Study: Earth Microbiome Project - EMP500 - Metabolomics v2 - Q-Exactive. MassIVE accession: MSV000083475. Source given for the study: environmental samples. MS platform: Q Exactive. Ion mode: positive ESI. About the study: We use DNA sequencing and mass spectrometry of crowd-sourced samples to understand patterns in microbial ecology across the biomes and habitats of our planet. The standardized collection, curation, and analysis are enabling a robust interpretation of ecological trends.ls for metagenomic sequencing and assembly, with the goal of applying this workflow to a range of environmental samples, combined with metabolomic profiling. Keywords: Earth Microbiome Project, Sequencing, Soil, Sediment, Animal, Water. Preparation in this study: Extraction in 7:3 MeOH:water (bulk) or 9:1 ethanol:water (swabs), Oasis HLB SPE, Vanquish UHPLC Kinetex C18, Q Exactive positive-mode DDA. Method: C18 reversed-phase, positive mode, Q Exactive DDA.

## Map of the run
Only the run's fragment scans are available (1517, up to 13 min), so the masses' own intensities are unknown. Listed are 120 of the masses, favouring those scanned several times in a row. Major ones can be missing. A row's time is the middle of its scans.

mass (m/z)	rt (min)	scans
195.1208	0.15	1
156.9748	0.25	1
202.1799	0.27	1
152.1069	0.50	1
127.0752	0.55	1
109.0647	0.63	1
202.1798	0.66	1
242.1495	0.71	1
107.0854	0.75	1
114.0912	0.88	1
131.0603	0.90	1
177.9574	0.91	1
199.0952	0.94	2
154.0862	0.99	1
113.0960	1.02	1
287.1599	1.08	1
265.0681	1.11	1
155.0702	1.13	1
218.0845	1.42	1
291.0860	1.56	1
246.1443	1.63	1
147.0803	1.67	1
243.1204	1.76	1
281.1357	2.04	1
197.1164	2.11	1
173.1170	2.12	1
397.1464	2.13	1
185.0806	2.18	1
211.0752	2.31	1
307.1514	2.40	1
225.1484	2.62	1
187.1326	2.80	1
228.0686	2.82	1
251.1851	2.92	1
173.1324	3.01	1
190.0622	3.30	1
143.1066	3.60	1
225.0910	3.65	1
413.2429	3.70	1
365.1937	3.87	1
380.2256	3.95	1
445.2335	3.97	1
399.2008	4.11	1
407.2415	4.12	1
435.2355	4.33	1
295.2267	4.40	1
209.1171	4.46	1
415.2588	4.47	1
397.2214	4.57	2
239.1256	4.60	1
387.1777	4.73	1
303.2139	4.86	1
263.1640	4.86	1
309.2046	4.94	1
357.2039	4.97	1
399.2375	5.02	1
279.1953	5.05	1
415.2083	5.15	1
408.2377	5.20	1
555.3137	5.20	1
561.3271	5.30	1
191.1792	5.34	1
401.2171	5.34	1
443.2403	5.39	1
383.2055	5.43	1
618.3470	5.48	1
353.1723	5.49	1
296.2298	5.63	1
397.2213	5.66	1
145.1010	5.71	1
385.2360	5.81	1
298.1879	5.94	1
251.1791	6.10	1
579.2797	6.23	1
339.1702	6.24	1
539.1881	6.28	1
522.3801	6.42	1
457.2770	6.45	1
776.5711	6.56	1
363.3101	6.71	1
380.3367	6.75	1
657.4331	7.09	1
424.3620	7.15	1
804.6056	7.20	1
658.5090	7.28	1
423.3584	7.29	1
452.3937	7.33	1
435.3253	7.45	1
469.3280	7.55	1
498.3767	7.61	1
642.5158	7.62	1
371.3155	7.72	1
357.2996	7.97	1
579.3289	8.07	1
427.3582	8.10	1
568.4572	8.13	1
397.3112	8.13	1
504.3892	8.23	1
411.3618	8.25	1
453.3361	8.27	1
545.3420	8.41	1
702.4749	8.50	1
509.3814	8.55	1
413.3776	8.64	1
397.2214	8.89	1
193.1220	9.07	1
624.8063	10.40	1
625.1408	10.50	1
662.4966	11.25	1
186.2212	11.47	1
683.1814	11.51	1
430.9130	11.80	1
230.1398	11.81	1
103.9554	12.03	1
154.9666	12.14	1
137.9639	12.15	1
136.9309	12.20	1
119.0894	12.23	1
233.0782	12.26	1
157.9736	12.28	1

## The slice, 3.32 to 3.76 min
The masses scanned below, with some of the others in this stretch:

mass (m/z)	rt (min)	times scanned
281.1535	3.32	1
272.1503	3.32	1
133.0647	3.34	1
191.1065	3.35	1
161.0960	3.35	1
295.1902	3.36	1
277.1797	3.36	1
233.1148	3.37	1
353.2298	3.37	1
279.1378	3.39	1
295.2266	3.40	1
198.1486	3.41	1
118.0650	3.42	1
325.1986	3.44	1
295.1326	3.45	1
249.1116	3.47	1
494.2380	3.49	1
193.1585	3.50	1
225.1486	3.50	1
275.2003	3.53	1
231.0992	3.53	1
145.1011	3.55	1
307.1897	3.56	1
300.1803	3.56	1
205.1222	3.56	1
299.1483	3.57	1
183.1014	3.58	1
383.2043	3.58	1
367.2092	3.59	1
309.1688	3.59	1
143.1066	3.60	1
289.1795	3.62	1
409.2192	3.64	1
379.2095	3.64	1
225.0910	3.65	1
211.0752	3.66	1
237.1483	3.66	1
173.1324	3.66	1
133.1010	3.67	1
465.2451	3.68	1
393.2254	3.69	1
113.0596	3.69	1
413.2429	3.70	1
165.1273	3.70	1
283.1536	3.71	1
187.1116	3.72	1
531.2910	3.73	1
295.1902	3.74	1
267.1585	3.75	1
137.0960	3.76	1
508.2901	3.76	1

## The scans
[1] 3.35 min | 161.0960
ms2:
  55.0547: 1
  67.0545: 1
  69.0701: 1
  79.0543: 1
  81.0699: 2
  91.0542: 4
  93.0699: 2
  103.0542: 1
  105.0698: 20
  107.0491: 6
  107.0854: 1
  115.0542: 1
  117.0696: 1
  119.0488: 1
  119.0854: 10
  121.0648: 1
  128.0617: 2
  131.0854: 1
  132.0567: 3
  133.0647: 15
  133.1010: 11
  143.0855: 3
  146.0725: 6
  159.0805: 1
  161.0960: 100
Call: Composition C11H13O+; not identified further.
Peak formulas, by exact mass:
161.0960 = C11H13O+ precursor
146.0725 = C10H10O+•
143.0855 = C11H11+ loss of H2O
133.1010 = C10H13+ loss of CO
133.0647 = C9H9O+ loss of C2H4
132.0567 = C9H8O+•
131.0854 = C10H11+ loss of CH2O
121.0648 = C8H9O+ loss of C3H4
119.0854 = C9H11+ loss of C2H2O
119.0488 = C8H7O+ loss of C3H6
115.0542 = C9H7+ loss of C2H6O
107.0491 = C7H7O+ loss of C4H6
105.0698 = C8H9+ loss of C3H4O
103.0542 = C8H7+ loss of C3H6O
93.0699 = C7H9+ loss of C4H4O
91.0542 = C7H7+ loss of C4H6O
81.0699 = C6H9+ loss of C5H4O
79.0543 = C6H7+ loss of C5H6O
69.0701 = C5H9+ loss of C6H4O
67.0545 = C5H7+ loss of C6H6O

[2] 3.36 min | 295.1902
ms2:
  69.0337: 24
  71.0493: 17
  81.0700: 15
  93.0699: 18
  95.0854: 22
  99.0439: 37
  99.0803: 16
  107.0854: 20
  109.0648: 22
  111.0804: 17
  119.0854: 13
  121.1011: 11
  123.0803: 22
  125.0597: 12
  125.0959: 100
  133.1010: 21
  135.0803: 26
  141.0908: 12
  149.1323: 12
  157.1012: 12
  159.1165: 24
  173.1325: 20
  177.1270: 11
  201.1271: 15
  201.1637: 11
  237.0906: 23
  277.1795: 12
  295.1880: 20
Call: Ion C17H27O4+, likely [M+H]+ of C17H26O4; structure open.
Peak formulas, by exact mass:
295.1880 = C17H27O4+ precursor
277.1795 = C17H25O3+ loss of H2O
201.1637 = C15H21+ loss of C2H6O4
201.1271 = C14H17O+
177.1270 = C12H17O+
173.1325 = C13H17+
159.1165 = C12H15+
157.1012 = C12H13+
149.1323 = C11H17+
141.0908 = C8H13O2+
135.0803 = C9H11O+
133.1010 = C10H13+
125.0959 = C8H13O+
125.0597 = C7H9O2+
123.0803 = C8H11O+
121.1011 = C9H13+
119.0854 = C9H11+
111.0804 = C7H11O+
109.0648 = C7H9O+
107.0854 = C8H11+
99.0803 = C6H11O+
99.0439 = C5H7O2+
95.0854 = C7H11+
93.0699 = C7H9+
81.0700 = C6H9+
71.0493 = C4H7O+
69.0337 = C4H5O+

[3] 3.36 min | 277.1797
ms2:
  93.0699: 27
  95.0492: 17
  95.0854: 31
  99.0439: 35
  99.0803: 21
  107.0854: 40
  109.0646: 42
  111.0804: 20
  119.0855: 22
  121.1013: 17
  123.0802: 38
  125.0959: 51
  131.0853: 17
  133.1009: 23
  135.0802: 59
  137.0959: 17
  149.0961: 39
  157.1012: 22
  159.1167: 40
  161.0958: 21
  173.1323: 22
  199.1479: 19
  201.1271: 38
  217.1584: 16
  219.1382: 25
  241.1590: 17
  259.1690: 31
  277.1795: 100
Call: Elutes with scan 2, and together they fit one molecule, C17H26O4, as [M+H]+ there and [M+H-H2O]+ here. The ion is then C17H25O3+.
Peak formulas, by exact mass:
277.1795 = C17H25O3+ precursor
259.1690 = C17H23O2+ loss of H2O
241.1590 = C17H21O+ loss of 2 H2O
219.1382 = C14H19O2+ loss of C3H6O
217.1584 = C15H21O+ loss of C2H4O2
201.1271 = C14H17O+ loss of C3H8O2
173.1323 = C13H17+
159.1167 = C12H15+
157.1012 = C12H13+
149.0961 = C10H13O+
135.0802 = C9H11O+
133.1009 = C10H13+
131.0853 = C10H11+
125.0959 = C8H13O+
123.0802 = C8H11O+
121.1013 = C9H13+
119.0855 = C9H11+
109.0646 = C7H9O+
107.0854 = C8H11+
99.0803 = C6H11O+
99.0439 = C5H7O2+
95.0854 = C7H11+
95.0492 = C6H7O+
93.0699 = C7H9+

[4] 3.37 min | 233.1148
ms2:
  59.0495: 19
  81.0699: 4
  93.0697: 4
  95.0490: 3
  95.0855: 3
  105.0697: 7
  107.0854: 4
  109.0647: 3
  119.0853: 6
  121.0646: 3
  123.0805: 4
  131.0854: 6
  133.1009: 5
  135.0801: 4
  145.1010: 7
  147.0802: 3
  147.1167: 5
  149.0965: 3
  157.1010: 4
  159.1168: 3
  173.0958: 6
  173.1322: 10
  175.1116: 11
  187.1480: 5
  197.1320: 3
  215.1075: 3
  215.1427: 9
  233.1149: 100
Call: Ion C12H18NaO3+, likely [M+Na]+ of C12H18O3; structure open.
Peak formulas, by exact mass:
233.1149 = C12H18NaO3+ precursor
175.1116 = C12H15O+
173.0958 = C12H13O+
159.1168 = C12H15+
157.1010 = C12H13+
149.0965 = C10H13O+ loss of C2H5NaO2
147.1167 = C11H15+ loss of CH3NaO3
147.0802 = C10H11O+
145.1010 = C11H13+
135.0801 = C9H11O+ loss of C3H7NaO2
133.1009 = C10H13+
131.0854 = C10H11+
123.0805 = C8H11O+
121.0646 = C8H9O+
119.0853 = C9H11+
109.0647 = C7H9O+
107.0854 = C8H11+
105.0697 = C8H9+
95.0855 = C7H11+
95.0490 = C6H7O+
93.0697 = C7H9+
81.0699 = C6H9+
59.0495 = C3H7O+

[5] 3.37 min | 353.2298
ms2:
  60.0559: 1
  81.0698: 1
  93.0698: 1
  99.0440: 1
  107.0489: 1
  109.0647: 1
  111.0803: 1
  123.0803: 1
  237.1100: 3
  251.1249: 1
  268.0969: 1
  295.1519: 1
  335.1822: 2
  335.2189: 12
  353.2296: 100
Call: Ion C18H34NaO5+, likely [M+Na]+ of C18H34O5; structure open.
Peak formulas, by exact mass:
353.2296 = C18H34NaO5+ precursor
335.2189 = C18H32NaO4+ loss of H2O
295.1519 = C14H24NaO5+ loss of C4H10
251.1249 = C12H20NaO4+
237.1100 = C11H18NaO4+
123.0803 = C8H11O+
111.0803 = C7H11O+
109.0647 = C7H9O+
107.0489 = C7H7O+
99.0440 = C5H7O2+
93.0698 = C7H9+
81.0698 = C6H9+

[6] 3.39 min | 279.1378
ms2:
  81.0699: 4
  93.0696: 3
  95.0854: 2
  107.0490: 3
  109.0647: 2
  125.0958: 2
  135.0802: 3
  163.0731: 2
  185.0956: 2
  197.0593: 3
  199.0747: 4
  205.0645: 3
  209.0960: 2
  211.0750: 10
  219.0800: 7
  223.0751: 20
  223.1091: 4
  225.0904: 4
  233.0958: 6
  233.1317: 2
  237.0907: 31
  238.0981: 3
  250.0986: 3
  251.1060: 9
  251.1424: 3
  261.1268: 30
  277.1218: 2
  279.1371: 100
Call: Composition C19H19O2+; not identified further.
Peak formulas, by exact mass:
279.1371 = C19H19O2+ precursor
261.1268 = C19H17O+ loss of H2O
251.1424 = C18H19O+ loss of CO
251.1060 = C17H15O2+ loss of C2H4
250.0986 = C17H14O2+•
237.0907 = C16H13O2+ loss of C3H6
233.1317 = C18H17+ loss of CH2O2
233.0958 = C17H13O+ loss of C2H6O
225.0904 = C15H13O2+ loss of C4H6
223.0751 = C15H11O2+ loss of C4H8
219.0800 = C16H11O+ loss of C3H8O
211.0750 = C14H11O2+ loss of C5H8
209.0960 = C15H13O+ loss of C4H6O
205.0645 = C15H9O+ loss of C4H10O
199.0747 = C13H11O2+ loss of C6H8
197.0593 = C13H9O2+ loss of C6H10
185.0956 = C13H13O+ loss of C6H6O
135.0802 = C9H11O+
125.0958 = C8H13O+
109.0647 = C7H9O+
107.0490 = C7H7O+
95.0854 = C7H11+
93.0696 = C7H9+
81.0699 = C6H9+

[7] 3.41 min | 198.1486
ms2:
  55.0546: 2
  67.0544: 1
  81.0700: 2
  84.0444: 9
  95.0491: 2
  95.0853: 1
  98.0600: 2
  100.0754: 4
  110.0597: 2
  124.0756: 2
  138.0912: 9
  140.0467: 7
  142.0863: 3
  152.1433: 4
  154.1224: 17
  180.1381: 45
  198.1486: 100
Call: Composition C11H20NO2+; not identified further.
Peak formulas, by exact mass:
198.1486 = C11H20NO2+ precursor
180.1381 = C11H18NO+ loss of H2O
154.1224 = C9H16NO+ loss of C2H4O
152.1433 = C10H18N+ loss of CH2O2
142.0863 = C7H12NO2+ loss of C4H8
138.0912 = C8H12NO+ loss of C3H8O
110.0597 = C6H8NO+ loss of C5H12O
100.0754 = C5H10NO+ loss of C6H10O
95.0491 = C6H7O+
84.0444 = C4H6NO+
81.0700 = C6H9+
55.0546 = C4H7+

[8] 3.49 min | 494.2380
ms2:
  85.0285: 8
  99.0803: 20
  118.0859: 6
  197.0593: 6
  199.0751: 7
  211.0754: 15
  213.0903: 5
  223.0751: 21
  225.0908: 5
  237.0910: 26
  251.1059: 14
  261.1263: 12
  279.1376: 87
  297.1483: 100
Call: [M+NH4]+ of C25H32O9; a weak lead is OCC1OC(OC2CCc3ccc(O)c(c3)-c3cc(ccc3O)CCC(O)C2)C(O)C(O)C1O or something close to it.
Peak formulas, by exact mass:
297.1483 = C19H21O3+
261.1263 = C19H17O+
251.1059 = C17H15O2+
237.0910 = C16H13O2+
225.0908 = C15H13O2+
223.0751 = C15H11O2+
213.0903 = C14H13O2+
211.0754 = C14H11O2+
199.0751 = C13H11O2+
197.0593 = C13H9O2+
99.0803 = C6H11O+
85.0285 = C4H5O2+
Possible structures for C25H32O9 [M+NH4]+ (probability):
OCC1OC(OC2CCc3ccc(O)c(c3)-c3cc(ccc3O)CCC(O)C2)C(O)C(O)C1O: 0.26
not listed: 0.74

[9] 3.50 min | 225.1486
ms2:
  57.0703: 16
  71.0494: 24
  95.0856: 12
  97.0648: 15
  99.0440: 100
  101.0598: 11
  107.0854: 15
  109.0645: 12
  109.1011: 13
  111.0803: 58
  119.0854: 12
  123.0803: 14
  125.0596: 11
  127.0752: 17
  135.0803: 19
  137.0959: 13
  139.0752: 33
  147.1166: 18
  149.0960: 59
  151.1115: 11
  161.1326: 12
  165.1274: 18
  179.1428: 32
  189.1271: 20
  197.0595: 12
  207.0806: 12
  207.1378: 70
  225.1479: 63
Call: Ion C13H21O3+, likely [M+H]+ of C13H20O3; structure open.
Peak formulas, by exact mass:
225.1479 = C13H21O3+ precursor
207.1378 = C13H19O2+ loss of H2O
189.1271 = C13H17O+ loss of 2 H2O
179.1428 = C12H19O+ loss of CH2O2
165.1274 = C11H17O+ loss of C2H4O2
161.1326 = C12H17+ loss of CH2O2 + H2O
151.1115 = C10H15O+ loss of C3H6O2
149.0960 = C10H13O+ loss of C3H8O2
147.1166 = C11H15+ loss of C2H6O3
139.0752 = C8H11O2+ loss of C5H10O
137.0959 = C9H13O+ loss of C4H8O2
135.0803 = C9H11O+ loss of C4H10O2
127.0752 = C7H11O2+ loss of C6H10O
125.0596 = C7H9O2+
123.0803 = C8H11O+
119.0854 = C9H11+
111.0803 = C7H11O+
109.1011 = C8H13+
109.0645 = C7H9O+
107.0854 = C8H11+
101.0598 = C5H9O2+
99.0440 = C5H7O2+
97.0648 = C6H9O+
95.0856 = C7H11+
71.0494 = C4H7O+
57.0703 = C4H9+

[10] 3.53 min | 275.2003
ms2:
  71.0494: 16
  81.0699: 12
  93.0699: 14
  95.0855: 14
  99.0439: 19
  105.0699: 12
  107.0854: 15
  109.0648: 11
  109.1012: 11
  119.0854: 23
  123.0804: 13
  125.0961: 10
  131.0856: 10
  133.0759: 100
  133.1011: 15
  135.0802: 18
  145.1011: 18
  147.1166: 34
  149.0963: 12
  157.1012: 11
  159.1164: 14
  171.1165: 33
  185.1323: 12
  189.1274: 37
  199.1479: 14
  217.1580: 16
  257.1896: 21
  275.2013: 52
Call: Composition C18H27O2+; not identified further.
Peak formulas, by exact mass:
275.2013 = C18H27O2+ precursor
257.1896 = C18H25O+ loss of H2O
217.1580 = C15H21O+ loss of C3H6O
199.1479 = C15H19+ loss of C3H8O2
189.1274 = C13H17O+ loss of C5H10O
185.1323 = C14H17+ loss of C4H10O2
171.1165 = C13H15+
159.1164 = C12H15+
157.1012 = C12H13+
149.0963 = C10H13O+
147.1166 = C11H15+
145.1011 = C11H13+
133.1011 = C10H13+
131.0856 = C10H11+
125.0961 = C8H13O+
123.0804 = C8H11O+
119.0854 = C9H11+
109.1012 = C8H13+
109.0648 = C7H9O+
107.0854 = C8H11+
105.0699 = C8H9+
99.0439 = C5H7O2+
95.0855 = C7H11+
93.0699 = C7H9+
81.0699 = C6H9+
71.0494 = C4H7O+

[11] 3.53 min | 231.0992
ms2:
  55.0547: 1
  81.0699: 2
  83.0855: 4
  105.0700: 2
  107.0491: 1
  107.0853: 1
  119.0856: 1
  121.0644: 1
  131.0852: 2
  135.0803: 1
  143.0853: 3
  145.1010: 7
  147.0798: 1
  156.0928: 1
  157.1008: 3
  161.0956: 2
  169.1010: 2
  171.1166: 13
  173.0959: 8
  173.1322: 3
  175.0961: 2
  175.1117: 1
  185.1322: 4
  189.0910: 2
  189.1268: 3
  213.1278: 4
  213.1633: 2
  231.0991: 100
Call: Composition C12H16NaO3+; not identified further. This ion alone may not settle the call.
Peak formulas, by exact mass:
231.0991 = C12H16NaO3+ precursor
189.0910 = C12H13O2+
173.0959 = C12H13O+
161.0956 = C11H13O+ loss of CH3NaO2
157.1008 = C12H13+
147.0798 = C10H11O+ loss of C2H5NaO2
145.1010 = C11H13+ loss of CH3NaO3
143.0853 = C11H11+
135.0803 = C9H11O+ loss of C3H5NaO2
131.0852 = C10H11+
121.0644 = C8H9O+
119.0856 = C9H11+
107.0853 = C8H11+
107.0491 = C7H7O+
105.0700 = C8H9+
83.0855 = C6H11+
81.0699 = C6H9+
55.0547 = C4H7+

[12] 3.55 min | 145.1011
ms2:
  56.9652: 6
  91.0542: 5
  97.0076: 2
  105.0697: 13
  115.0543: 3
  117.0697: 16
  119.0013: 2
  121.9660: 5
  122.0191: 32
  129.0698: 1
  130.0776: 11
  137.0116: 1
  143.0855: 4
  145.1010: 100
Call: Composition C11H13+; not identified further. May be an in-source fragment.

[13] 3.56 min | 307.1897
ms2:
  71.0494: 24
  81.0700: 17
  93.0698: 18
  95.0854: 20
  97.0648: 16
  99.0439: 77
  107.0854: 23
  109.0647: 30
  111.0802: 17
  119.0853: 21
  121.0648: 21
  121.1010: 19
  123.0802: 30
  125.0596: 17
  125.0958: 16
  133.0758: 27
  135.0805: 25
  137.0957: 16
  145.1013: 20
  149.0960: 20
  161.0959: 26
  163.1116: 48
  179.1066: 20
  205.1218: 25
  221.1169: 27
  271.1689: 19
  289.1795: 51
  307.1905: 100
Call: Composition C18H27O4+; not identified further.
Peak formulas, by exact mass:
307.1905 = C18H27O4+ precursor
289.1795 = C18H25O3+ loss of H2O
271.1689 = C18H23O2+ loss of 2 H2O
221.1169 = C13H17O3+ loss of C5H10O
205.1218 = C13H17O2+
179.1066 = C11H15O2+
163.1116 = C11H15O+
161.0959 = C11H13O+
149.0960 = C10H13O+
145.1013 = C11H13+
137.0957 = C9H13O+
135.0805 = C9H11O+
125.0958 = C8H13O+
125.0596 = C7H9O2+
123.0802 = C8H11O+
121.1010 = C9H13+
121.0648 = C8H9O+
119.0853 = C9H11+
111.0802 = C7H11O+
109.0647 = C7H9O+
107.0854 = C8H11+
99.0439 = C5H7O2+
97.0648 = C6H9O+
95.0854 = C7H11+
93.0698 = C7H9+
81.0700 = C6H9+
71.0494 = C4H7O+

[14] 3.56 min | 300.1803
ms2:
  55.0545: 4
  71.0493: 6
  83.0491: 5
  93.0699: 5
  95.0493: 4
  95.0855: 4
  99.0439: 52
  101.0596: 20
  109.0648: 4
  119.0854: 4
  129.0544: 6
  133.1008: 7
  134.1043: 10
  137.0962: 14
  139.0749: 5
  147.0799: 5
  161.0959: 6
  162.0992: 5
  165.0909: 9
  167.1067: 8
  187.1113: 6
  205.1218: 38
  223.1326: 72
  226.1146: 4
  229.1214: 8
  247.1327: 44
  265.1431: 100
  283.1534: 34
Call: Ion C15H26NO5+, likely [M+NH4]+ of C15H22O5; structure open.
Peak formulas, by exact mass:
283.1534 = C15H23O5+ loss of NH3
265.1431 = C15H21O4+ loss of H2O + NH3
247.1327 = C15H19O3+ loss of 2 H2O + NH3
229.1214 = C15H17O2+
223.1326 = C13H19O3+ loss of C2H7NO2
205.1218 = C13H17O2+
187.1113 = C13H15O+
167.1067 = C10H15O2+
165.0909 = C10H13O2+
161.0959 = C11H13O+
147.0799 = C10H11O+
139.0749 = C8H11O2+
137.0962 = C9H13O+
133.1008 = C10H13+
129.0544 = C6H9O3+
109.0648 = C7H9O+
101.0596 = C5H9O2+
99.0439 = C5H7O2+
93.0699 = C7H9+
83.0491 = C5H7O+
71.0493 = C4H7O+
55.0545 = C4H7+
Possible structures for C15H22O5 [M+NH4]+ (probability):
2,5,8,11,14-Pentadecanepentone, CC(=O)CCC(=O)CCC(=O)CCC(=O)CCC(C)=O: 0.13
not listed: 0.87

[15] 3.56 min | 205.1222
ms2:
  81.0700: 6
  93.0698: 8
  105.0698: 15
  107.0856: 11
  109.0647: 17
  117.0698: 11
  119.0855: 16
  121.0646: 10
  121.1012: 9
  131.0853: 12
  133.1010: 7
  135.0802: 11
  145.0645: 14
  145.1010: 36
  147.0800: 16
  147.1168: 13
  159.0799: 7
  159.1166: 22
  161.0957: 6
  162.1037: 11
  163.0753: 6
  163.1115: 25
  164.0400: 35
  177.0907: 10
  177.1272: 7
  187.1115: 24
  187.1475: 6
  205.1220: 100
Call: Composition C13H17O2+; not identified further.
Peak formulas, by exact mass:
205.1220 = C13H17O2+ precursor
187.1115 = C13H15O+ loss of H2O
177.1272 = C12H17O+ loss of CO
177.0907 = C11H13O2+ loss of C2H4
163.1115 = C11H15O+ loss of C2H2O
163.0753 = C10H11O2+ loss of C3H6
162.1037 = C11H14O+•
161.0957 = C11H13O+ loss of C2H4O
159.1166 = C12H15+ loss of CH2O2
159.0799 = C11H11O+ loss of C2H6O
147.1168 = C11H15+ loss of C2H2O2
147.0800 = C10H11O+ loss of C3H6O
145.1010 = C11H13+ loss of C2H4O2
145.0645 = C10H9O+ loss of C3H8O
135.0802 = C9H11O+ loss of C4H6O
133.1010 = C10H13+ loss of C3H4O2
131.0853 = C10H11+ loss of C3H6O2
121.1012 = C9H13+ loss of C4H4O2
121.0646 = C8H9O+ loss of C5H8O
119.0855 = C9H11+ loss of C4H6O2
117.0698 = C9H9+ loss of C4H8O2
109.0647 = C7H9O+ loss of C6H8O
107.0856 = C8H11+ loss of C5H6O2
105.0698 = C8H9+
93.0698 = C7H9+
81.0700 = C6H9+

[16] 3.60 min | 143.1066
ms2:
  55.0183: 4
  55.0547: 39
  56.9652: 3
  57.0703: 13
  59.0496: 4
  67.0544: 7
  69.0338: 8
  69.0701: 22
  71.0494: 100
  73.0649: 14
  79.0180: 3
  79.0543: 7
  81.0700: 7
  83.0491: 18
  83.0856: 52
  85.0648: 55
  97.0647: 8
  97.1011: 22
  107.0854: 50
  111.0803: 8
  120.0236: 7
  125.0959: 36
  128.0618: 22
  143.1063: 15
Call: Ion C8H15O2+, likely [M+H]+ of C8H14O2; structure open.
Peak formulas, by exact mass:
143.1063 = C8H15O2+ precursor
125.0959 = C8H13O+ loss of H2O
111.0803 = C7H11O+ loss of CH4O
107.0854 = C8H11+ loss of 2 H2O
97.1011 = C7H13+ loss of CH2O2
97.0647 = C6H9O+ loss of C2H6O
85.0648 = C5H9O+ loss of C3H6O
83.0856 = C6H11+ loss of C2H4O2
83.0491 = C5H7O+ loss of C3H8O
81.0700 = C6H9+ loss of C2H6O2
79.0543 = C6H7+
73.0649 = C4H9O+ loss of C4H6O
71.0494 = C4H7O+ loss of C4H8O
69.0701 = C5H9+ loss of C3H6O2
69.0338 = C4H5O+ loss of C4H10O
67.0544 = C5H7+ loss of C3H8O2
57.0703 = C4H9+ loss of C4H6O2
55.0547 = C4H7+ loss of C4H8O2
55.0183 = C3H3O+ loss of C5H12O

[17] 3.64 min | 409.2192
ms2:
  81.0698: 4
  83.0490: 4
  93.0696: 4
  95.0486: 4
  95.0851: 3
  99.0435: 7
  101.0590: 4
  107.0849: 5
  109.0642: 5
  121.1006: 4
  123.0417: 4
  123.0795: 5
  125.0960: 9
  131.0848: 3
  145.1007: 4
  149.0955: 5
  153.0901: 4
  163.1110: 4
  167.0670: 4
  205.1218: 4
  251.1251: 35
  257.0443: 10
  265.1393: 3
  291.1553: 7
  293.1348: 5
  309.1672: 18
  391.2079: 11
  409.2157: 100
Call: Losses from the precursor: H2O to 391.2079. Ranked ion formulas (unconfirmed): C20H34NaO7+, score 0.59. Top candidate: [M+Na]+ of C20H34O7. If C20H34NaO7+: assigned ions: 391.2079 C20H32NaO6+, 309.1672 C15H26NaO5+, 293.1348 C14H22NaO5+, 251.1251 C12H20NaO4+, 205.1218 C13H17O2+, 167.0670 C7H12NaO3+, 163.1110 C11H15O+, 153.0901 C9H13O2+, 149.0955 C10H13O+, 145.1007 C11H13+, 131.0848 C10H11+, 125.0960 C8H13O+, 123.0795 C8H11O+, 123.0417 C5H8NaO2+, 121.1006 C9H13+, 109.0642 C7H9O+, 107.0849 C8H11+, 101.0590 C5H9O2+, 99.0435 C5H7O2+, 95.0851 C7H11+, 95.0486 C6H7O+, 93.0696 C7H9+, 83.0490 C5H7O+, 81.0698 C6H9+.

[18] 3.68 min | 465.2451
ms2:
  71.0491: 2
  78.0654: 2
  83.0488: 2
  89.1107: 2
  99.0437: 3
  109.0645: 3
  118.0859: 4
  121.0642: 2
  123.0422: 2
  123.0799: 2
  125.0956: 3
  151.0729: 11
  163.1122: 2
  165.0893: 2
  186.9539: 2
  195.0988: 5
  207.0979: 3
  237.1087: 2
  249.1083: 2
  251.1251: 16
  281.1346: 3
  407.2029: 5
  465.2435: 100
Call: Ion C23H38NaO8+, likely [M+Na]+ of C23H38O8; structure open. This scan alone may not settle the call.
Peak formulas, by exact mass:
465.2435 = C23H38NaO8+ precursor
407.2029 = C20H32NaO7+ loss of C3H6O
251.1251 = C12H20NaO4+
237.1087 = C11H18NaO4+
195.0988 = C9H16NaO3+
165.0893 = C8H14NaO2+
163.1122 = C11H15O+
151.0729 = C7H12NaO2+
125.0956 = C8H13O+
123.0799 = C8H11O+
123.0422 = C5H8NaO2+
121.0642 = C8H9O+
109.0645 = C7H9O+
99.0437 = C5H7O2+
83.0488 = C5H7O+
71.0491 = C4H7O+

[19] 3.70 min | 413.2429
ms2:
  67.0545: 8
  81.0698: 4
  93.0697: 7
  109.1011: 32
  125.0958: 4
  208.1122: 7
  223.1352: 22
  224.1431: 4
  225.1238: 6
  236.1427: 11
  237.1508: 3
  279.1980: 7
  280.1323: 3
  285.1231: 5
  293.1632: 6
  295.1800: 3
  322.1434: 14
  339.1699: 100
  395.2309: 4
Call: Ion C24H33N2O4+, likely [M+H]+ of C24H32N2O4; structure open.
Peak formulas, by exact mass:
339.1699 = C20H23N2O3+ loss of C4H10O
285.1231 = C16H17N2O3+
236.1427 = C17H18N+
225.1238 = C11H17N2O3+
224.1431 = C16H18N+
223.1352 = C16H17N+•
208.1122 = C15H14N+
125.0958 = C8H13O+
109.1011 = C8H13+
93.0697 = C7H9+
81.0698 = C6H9+
67.0545 = C5H7+

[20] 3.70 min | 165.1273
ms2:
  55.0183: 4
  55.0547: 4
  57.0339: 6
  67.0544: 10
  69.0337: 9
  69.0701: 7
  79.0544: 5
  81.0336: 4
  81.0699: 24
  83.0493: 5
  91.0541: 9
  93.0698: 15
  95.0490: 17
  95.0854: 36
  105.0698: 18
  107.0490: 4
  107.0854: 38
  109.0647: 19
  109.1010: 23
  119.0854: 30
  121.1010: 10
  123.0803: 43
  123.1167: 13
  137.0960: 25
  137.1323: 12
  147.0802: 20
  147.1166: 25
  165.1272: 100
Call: Composition C11H17O+; not identified further.
Peak formulas, by exact mass:
165.1272 = C11H17O+ precursor
147.1166 = C11H15+ loss of H2O
137.1323 = C10H17+ loss of CO
137.0960 = C9H13O+ loss of C2H4
123.1167 = C9H15+ loss of C2H2O
123.0803 = C8H11O+ loss of C3H6
121.1010 = C9H13+ loss of C2H4O
119.0854 = C9H11+ loss of C2H6O
109.1010 = C8H13+ loss of C3H4O
109.0647 = C7H9O+ loss of C4H8
107.0854 = C8H11+ loss of C3H6O
107.0490 = C7H7O+ loss of C4H10
105.0698 = C8H9+ loss of C3H8O
95.0854 = C7H11+ loss of C4H6O
95.0490 = C6H7O+ loss of C5H10
93.0698 = C7H9+ loss of C4H8O
91.0541 = C7H7+ loss of C4H10O
83.0493 = C5H7O+ loss of C6H10
81.0699 = C6H9+ loss of C5H8O
81.0336 = C5H5O+ loss of C6H12
79.0544 = C6H7+ loss of C5H10O
69.0701 = C5H9+ loss of C6H8O
69.0337 = C4H5O+ loss of C7H12
67.0544 = C5H7+ loss of C6H10O
57.0339 = C3H5O+
55.0547 = C4H7+
55.0183 = C3H3O+

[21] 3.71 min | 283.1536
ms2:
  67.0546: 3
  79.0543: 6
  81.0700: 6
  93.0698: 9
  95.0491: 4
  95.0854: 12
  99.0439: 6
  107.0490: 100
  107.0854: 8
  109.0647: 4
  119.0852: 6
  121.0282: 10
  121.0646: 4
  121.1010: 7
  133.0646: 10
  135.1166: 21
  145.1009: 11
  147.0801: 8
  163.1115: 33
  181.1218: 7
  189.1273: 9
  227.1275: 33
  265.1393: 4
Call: Composition C15H23O5+; not identified further.
Peak formulas, by exact mass:
227.1275 = C12H19O4+ loss of C3H4O
189.1273 = C13H17O+ loss of C2H6O4
181.1218 = C11H17O2+
163.1115 = C11H15O+
147.0801 = C10H11O+
145.1009 = C11H13+
135.1166 = C10H15+
133.0646 = C9H9O+
121.1010 = C9H13+
121.0646 = C8H9O+
121.0282 = C7H5O2+
119.0852 = C9H11+
107.0854 = C8H11+
107.0490 = C7H7O+
99.0439 = C5H7O2+
95.0854 = C7H11+
95.0491 = C6H7O+
93.0698 = C7H9+
81.0700 = C6H9+
79.0543 = C6H7+

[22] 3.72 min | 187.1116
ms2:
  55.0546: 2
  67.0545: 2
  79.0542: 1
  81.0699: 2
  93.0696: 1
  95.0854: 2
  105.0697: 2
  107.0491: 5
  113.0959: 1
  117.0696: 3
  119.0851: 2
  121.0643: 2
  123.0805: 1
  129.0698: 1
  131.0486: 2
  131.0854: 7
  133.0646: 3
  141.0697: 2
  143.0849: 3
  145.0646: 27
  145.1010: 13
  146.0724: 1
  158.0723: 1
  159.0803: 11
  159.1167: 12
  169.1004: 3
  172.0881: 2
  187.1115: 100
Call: Composition C13H15O+; not identified further.
Peak formulas, by exact mass:
187.1115 = C13H15O+ precursor
169.1004 = C13H13+ loss of H2O
159.1167 = C12H15+ loss of CO
159.0803 = C11H11O+ loss of C2H4
145.1010 = C11H13+ loss of C2H2O
145.0646 = C10H9O+ loss of C3H6
143.0849 = C11H11+ loss of C2H4O
141.0697 = C11H9+ loss of C2H6O
133.0646 = C9H9O+ loss of C4H6
131.0854 = C10H11+ loss of C3H4O
131.0486 = C9H7O+ loss of C4H8
129.0698 = C10H9+ loss of C3H6O
123.0805 = C8H11O+ loss of C5H4
121.0643 = C8H9O+ loss of C5H6
119.0851 = C9H11+ loss of C4H4O
117.0696 = C9H9+ loss of C4H6O
107.0491 = C7H7O+ loss of C6H8
105.0697 = C8H9+ loss of C5H6O
95.0854 = C7H11+ loss of C6H4O
93.0696 = C7H9+ loss of C6H6O
81.0699 = C6H9+
79.0542 = C6H7+
67.0545 = C5H7+
55.0546 = C4H7+

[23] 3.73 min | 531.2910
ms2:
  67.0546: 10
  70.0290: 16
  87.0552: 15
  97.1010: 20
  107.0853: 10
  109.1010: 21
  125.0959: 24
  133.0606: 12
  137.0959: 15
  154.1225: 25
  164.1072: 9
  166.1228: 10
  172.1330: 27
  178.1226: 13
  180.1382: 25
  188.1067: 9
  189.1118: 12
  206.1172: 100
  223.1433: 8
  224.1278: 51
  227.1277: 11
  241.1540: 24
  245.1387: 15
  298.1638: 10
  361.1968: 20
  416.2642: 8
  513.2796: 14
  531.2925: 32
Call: Ion C25H43N2O10+, likely [M+H]+ of C25H42N2O10; structure open.
Peak formulas, by exact mass:
531.2925 = C25H43N2O10+ precursor
513.2796 = C25H41N2O9+ loss of H2O
416.2642 = C21H38NO7+
361.1968 = C16H29N2O7+
298.1638 = C15H24NO5+
245.1387 = C12H21O5+
241.1540 = C12H21N2O3+
227.1277 = C12H19O4+
224.1278 = C12H18NO3+
223.1433 = C12H19N2O2+
206.1172 = C12H16NO2+
189.1118 = C9H17O4+
188.1067 = C12H14NO+
180.1382 = C11H18NO+
178.1226 = C11H16NO+
172.1330 = C9H18NO2+
166.1228 = C10H16NO+
164.1072 = C10H14NO+
154.1225 = C9H16NO+
137.0959 = C9H13O+
133.0606 = C4H9N2O3+
125.0959 = C8H13O+
109.1010 = C8H13+
107.0853 = C8H11+
97.1010 = C7H13+
87.0552 = C3H7N2O+
70.0290 = C3H4NO+
67.0546 = C5H7+

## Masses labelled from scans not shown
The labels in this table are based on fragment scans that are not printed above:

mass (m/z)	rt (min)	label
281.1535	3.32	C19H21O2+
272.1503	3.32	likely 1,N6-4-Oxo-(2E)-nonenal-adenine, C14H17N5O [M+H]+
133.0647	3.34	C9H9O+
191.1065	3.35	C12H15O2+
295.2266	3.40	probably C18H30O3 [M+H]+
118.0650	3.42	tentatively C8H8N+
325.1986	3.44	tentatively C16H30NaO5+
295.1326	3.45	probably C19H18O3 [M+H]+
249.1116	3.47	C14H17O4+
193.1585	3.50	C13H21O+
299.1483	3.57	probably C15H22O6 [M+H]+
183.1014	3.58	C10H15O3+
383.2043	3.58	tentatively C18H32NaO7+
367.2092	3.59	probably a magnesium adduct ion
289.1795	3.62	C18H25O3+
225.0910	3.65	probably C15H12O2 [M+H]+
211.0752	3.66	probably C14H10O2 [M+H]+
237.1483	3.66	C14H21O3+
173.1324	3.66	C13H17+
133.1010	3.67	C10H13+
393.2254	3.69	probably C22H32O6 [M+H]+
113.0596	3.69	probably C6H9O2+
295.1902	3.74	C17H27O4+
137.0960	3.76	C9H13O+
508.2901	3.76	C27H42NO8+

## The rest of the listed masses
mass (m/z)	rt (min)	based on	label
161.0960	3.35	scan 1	C11H13O+
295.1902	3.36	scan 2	probably C17H26O4 [M+H]+
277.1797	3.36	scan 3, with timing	probably [M+H-H2O]+ of the molecule that gives 295.1902 (C17H26O4)
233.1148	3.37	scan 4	probably C12H18O3 [M+Na]+
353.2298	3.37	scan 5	probably C18H34O5 [M+Na]+
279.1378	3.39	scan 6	C19H19O2+
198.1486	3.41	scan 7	C11H20NO2+
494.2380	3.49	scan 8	tentatively OCC1OC(OC2CCc3ccc(O)c(c3)-c3cc(ccc3O)CCC(O)C2)C(O)C(O)C1O or an isomer, C25H32O9 [M+NH4]+
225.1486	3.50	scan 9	probably C13H20O3 [M+H]+
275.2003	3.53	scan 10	C18H27O2+
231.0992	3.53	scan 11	probably C12H16NaO3+
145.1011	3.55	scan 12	probably C11H13+
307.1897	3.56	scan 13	C18H27O4+
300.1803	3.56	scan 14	probably C15H22O5 [M+NH4]+
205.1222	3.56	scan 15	C13H17O2+
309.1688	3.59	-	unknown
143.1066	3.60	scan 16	probably C8H14O2 [M+H]+
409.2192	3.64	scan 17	unknown
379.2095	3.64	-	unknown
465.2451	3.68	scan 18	probably C23H38O8 [M+Na]+
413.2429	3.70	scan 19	probably C24H32N2O4 [M+H]+
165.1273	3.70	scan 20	C11H17O+
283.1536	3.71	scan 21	C15H23O5+
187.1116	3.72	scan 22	C13H15O+
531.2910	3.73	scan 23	probably C25H42N2O10 [M+H]+
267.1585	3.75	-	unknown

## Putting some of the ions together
- At 3.36 min, 2 masses probably come from one molecule, C17H26O4: 295.1902 [M+H]+ and 277.1797 [M+H-H2O]+.